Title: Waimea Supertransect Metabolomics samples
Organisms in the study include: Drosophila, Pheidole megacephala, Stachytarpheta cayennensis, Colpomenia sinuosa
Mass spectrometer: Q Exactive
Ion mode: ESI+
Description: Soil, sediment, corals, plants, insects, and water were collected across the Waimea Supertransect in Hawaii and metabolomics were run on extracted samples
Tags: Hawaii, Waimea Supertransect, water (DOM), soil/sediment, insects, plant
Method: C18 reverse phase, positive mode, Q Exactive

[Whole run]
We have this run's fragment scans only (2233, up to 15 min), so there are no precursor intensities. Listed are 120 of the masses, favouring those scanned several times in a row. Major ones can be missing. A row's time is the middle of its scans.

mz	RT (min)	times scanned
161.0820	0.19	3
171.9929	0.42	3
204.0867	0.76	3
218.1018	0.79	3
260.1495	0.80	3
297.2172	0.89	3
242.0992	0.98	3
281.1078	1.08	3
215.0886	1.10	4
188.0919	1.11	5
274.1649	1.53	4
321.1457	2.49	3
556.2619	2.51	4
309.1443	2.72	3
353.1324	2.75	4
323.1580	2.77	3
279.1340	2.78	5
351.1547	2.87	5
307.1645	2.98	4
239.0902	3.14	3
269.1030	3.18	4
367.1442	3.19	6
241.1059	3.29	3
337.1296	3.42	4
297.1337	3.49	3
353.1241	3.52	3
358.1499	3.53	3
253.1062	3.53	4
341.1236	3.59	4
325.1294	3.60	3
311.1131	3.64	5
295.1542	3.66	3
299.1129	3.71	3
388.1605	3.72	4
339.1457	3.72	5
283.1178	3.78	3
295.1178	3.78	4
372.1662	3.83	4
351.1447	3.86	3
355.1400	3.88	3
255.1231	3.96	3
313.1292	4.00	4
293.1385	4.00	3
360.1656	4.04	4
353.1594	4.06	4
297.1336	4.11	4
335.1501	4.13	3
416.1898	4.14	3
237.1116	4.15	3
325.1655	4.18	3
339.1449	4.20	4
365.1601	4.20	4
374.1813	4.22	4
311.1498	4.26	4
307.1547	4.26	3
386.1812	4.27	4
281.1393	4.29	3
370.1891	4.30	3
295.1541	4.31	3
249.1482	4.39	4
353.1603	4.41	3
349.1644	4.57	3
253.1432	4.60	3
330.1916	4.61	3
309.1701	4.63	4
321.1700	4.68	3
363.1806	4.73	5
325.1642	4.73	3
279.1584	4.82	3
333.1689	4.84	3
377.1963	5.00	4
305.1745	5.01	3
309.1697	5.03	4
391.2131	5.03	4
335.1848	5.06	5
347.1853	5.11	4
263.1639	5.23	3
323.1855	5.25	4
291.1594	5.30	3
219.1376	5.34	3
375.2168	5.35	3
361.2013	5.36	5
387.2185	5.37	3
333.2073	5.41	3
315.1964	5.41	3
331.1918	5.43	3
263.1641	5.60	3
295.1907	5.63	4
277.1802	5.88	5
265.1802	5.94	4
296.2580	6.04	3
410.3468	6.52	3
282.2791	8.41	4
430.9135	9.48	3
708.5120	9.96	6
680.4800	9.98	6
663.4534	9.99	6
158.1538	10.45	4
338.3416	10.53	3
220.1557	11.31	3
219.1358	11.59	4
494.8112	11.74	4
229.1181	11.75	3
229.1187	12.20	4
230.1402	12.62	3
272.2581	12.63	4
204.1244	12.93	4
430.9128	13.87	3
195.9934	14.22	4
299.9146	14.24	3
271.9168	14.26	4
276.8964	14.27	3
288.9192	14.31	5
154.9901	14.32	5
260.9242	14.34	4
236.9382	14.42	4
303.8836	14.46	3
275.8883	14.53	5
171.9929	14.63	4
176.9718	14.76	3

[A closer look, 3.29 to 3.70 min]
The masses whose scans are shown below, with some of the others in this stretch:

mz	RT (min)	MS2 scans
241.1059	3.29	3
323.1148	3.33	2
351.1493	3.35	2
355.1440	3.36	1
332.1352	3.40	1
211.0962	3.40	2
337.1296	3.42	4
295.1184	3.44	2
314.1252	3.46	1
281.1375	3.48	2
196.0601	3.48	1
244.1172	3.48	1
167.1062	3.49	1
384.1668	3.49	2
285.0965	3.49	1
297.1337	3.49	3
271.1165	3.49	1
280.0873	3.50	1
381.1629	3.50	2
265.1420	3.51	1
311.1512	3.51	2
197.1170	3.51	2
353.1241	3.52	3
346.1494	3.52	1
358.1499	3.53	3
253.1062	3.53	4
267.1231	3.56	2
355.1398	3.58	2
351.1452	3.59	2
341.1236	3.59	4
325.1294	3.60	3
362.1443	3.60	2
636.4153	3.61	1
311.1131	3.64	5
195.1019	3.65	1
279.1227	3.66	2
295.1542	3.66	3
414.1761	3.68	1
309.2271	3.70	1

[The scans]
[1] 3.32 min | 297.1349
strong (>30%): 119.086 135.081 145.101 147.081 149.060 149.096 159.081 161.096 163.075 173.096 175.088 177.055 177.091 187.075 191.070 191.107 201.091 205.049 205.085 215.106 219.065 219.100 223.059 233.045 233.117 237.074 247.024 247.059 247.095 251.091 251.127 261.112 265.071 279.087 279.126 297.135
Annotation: Neutral losses: H2O to 279.126. Assigned product ions: 219.065 C12H11O4+, 191.070 C11H11O3+, 177.055 C10H9O3+. Likely formula C15H20O6 ([M+H]+, ion C15H21O6+). (p = 0.78)

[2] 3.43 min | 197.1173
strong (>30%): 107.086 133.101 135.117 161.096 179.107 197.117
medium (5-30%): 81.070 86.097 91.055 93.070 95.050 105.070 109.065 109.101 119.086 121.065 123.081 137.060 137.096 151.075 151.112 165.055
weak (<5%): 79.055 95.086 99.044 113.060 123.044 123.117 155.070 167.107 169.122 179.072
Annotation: Assigned ions: 179.107 C11H15O2+, 161.096 C11H13O+, 137.060 C8H9O2+, 135.117 C10H15+, 133.101 C10H13+, 107.086 C8H11+. Neutral formula C11H16O3 ([M+H]+); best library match Loliolide, SMILES CC1(C)CC(O)CC2(C)OC(=O)C=C12.

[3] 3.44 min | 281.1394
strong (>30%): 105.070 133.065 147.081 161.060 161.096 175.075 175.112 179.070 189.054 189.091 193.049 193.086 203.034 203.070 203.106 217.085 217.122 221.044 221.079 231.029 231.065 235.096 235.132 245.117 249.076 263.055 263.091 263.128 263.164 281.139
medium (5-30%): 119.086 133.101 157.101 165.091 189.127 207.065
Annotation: Assigned product ions: 203.106 C13H15O2+, 203.070 C12H11O3+, 175.075 C11H11O2+. Likely formula C15H20O5 ([M+H]+, ion C15H21O5+). (p = 0.84)

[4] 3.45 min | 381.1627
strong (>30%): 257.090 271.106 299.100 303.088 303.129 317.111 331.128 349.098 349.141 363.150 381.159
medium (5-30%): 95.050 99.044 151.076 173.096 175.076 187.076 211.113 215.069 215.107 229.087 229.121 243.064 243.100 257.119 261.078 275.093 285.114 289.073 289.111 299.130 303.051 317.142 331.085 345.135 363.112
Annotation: Fragments with one fitting formula: 95.050 C6H7O+. Formula: undetermined. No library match.

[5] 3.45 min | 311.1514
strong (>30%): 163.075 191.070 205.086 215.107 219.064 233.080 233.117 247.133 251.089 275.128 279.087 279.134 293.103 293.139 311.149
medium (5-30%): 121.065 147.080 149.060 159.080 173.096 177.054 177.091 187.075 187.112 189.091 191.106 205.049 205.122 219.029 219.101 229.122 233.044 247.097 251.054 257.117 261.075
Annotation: Reads as metal adduct ion. (p = 0.52)

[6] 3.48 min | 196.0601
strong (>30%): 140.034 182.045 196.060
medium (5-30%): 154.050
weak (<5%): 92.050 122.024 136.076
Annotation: Peaks explained: 182.045 C8H8NO4+, 154.050 C7H8NO3+, 140.034 C6H6NO3+. The ion is C9H10NO4+. (p = 1.00)

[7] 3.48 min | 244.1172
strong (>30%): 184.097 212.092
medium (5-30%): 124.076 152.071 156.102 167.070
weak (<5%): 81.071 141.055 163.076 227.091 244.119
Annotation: Assigned ions: 212.092 C10H14NO4+, 184.097 C9H14NO3+, 124.076 C7H10NO+. Likely formula C11H17NO5 ([M+H]+, ion C11H18NO5+). (p = 0.97)

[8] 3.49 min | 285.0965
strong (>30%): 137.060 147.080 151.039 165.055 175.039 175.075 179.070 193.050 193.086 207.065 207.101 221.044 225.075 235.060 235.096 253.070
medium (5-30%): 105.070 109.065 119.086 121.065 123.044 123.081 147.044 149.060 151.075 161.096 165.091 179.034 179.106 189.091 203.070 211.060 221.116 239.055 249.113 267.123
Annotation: Fragments: 225.075 C11H13O5+, 207.101 C12H15O3+, 207.065 C11H11O4+, 193.050 C10H9O4+, 179.070 C10H11O3+, 165.055 C9H9O3+. The ion is C13H17O7+. (p = 1.00)

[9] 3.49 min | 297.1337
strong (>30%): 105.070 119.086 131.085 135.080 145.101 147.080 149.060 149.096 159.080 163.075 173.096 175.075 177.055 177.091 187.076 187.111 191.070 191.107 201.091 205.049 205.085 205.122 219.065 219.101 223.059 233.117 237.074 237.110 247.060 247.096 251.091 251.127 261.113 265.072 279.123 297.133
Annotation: Neutral losses: H2O to 279.123, 2 H2O to 261.113, C6H10O5 to 135.080. Assigned ions: 279.123 C15H19O5+, 219.101 C13H15O3+, 219.065 C12H11O4+, 191.070 C11H11O3+, 177.055 C10H9O3+, 173.096 C12H13O+. Likely formula C15H20O6 ([M+H]+, ion C15H21O6+). (p = 0.78)

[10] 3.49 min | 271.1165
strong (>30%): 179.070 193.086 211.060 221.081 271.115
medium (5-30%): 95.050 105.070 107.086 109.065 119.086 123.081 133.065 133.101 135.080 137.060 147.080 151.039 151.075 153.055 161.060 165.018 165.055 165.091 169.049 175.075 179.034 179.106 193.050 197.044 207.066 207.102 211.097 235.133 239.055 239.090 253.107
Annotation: Neutral losses: H2O to 253.107, CH4O to 239.090, C2H4O2 to 211.097, CH2O2 + H2O to 207.102. Tentative formulas, best first: C13H19O6+ 0.78. If right, neutral C13H18O6, [M+H]+. If C13H19O6+: peaks explained: 211.060 C10H11O5+, 193.086 C11H13O3+. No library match.

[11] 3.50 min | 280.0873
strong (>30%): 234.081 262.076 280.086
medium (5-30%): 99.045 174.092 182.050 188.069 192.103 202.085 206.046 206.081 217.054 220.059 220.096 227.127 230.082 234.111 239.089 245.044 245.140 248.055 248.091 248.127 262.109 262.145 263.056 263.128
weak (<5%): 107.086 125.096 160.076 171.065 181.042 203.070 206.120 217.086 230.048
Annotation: Fragments: 262.076 C11H12N5OS+, 234.081 C10H12N5S+, 217.054 C10H9N4S+, 182.050 C6H8N5S+. Tentative composition C11H14N5O2S+. (p = 0.57).
Chance of each structure for C11H13N5O2S [M+H]+: 0.11 CSc1nc(NCC=C(C)C(=O)O)c2[nH]cnc2n1 (in silico); 0.89 other

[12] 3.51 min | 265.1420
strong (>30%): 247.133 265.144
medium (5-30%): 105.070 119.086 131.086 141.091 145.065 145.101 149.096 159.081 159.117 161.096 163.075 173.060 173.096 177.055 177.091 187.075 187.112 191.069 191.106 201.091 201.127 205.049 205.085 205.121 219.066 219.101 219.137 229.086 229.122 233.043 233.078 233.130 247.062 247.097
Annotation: Neutral losses: H2O to 247.133, 2 H2O to 229.122, C2H6O to 219.101, CH2O2 + H2O to 201.127. Assigned ions: 247.133 C15H19O3+, 205.085 C12H13O3+. Tentative composition C15H21O4+. (p = 0.81)

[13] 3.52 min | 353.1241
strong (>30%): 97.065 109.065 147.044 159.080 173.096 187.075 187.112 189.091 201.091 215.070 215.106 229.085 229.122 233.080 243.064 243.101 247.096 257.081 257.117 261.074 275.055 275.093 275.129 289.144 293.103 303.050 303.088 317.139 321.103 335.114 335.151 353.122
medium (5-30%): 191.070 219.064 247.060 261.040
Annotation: Neutral losses: H2O to 335.114, C2H4O2 to 293.103. Assigned product ions: 335.114 C17H19O7+, 275.093 C15H15O5+, 215.070 C13H11O3+, 187.075 C12H11O2+, 159.080 C11H11O+, 147.044 C9H7O2+. Tentative composition C17H21O8+. (p = 0.72)

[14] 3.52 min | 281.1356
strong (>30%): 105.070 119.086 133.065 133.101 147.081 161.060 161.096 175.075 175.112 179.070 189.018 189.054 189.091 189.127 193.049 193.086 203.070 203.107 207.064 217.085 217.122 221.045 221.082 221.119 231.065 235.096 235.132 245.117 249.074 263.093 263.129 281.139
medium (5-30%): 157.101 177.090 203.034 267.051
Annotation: Assigned ions: 263.129 C15H19O4+, 221.082 C12H13O4+. Tentative composition C15H21O5+. (p = 0.80)

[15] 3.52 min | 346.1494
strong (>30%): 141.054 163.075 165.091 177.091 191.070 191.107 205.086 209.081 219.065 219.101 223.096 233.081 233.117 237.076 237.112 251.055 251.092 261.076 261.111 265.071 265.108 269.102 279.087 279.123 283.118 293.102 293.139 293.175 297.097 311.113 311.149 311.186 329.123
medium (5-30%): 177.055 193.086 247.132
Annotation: Likely formula C15H20O8 ([M+NH4]+, ion C15H24NO8+). (p = 0.94)

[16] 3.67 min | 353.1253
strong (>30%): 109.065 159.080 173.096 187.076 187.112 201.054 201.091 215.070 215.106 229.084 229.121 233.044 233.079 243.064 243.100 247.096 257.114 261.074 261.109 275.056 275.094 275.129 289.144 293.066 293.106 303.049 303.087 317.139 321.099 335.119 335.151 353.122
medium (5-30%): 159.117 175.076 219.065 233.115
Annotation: Neutral losses: CH4O to 321.099, C2H4O2 to 293.106. Peaks explained: 321.099 C16H17O7+, 275.094 C15H15O5+, 247.096 C14H15O4+, 201.091 C13H13O2+. Tentative composition C17H21O8+. (p = 0.72)

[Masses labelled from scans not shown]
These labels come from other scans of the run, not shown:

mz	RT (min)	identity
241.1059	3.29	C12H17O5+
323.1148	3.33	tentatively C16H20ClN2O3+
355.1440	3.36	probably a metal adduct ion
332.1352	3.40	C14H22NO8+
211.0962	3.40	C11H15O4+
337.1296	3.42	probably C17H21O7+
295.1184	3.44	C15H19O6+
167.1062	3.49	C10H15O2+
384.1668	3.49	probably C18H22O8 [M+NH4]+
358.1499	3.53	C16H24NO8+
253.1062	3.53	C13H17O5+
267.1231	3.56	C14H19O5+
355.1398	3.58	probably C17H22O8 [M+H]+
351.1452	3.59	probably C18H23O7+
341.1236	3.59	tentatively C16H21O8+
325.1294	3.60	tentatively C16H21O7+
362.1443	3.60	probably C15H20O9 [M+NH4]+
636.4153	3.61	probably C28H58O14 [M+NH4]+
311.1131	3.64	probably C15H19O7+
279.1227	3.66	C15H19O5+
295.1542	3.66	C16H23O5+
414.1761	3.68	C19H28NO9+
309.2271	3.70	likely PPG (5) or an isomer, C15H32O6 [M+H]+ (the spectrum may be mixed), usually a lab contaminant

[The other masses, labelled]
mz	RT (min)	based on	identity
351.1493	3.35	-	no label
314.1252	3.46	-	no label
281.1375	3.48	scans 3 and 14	probably C15H20O5 [M+H]+
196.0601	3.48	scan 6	C9H10NO4+
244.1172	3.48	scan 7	probably C11H17NO5 [M+H]+
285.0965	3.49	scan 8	C13H17O7+
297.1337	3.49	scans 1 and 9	probably C15H20O6 [M+H]+
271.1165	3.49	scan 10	no label
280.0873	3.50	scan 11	tentatively C11H14N5O2S+
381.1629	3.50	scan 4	no label
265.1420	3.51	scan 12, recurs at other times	tentatively C15H21O4+ (perhaps background, or a peak's tail)
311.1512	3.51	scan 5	probably a metal adduct ion
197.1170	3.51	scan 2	putatively Loliolide, C11H16O3 [M+H]+
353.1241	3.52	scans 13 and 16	tentatively C17H21O8+
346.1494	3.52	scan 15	probably C15H20O8 [M+NH4]+
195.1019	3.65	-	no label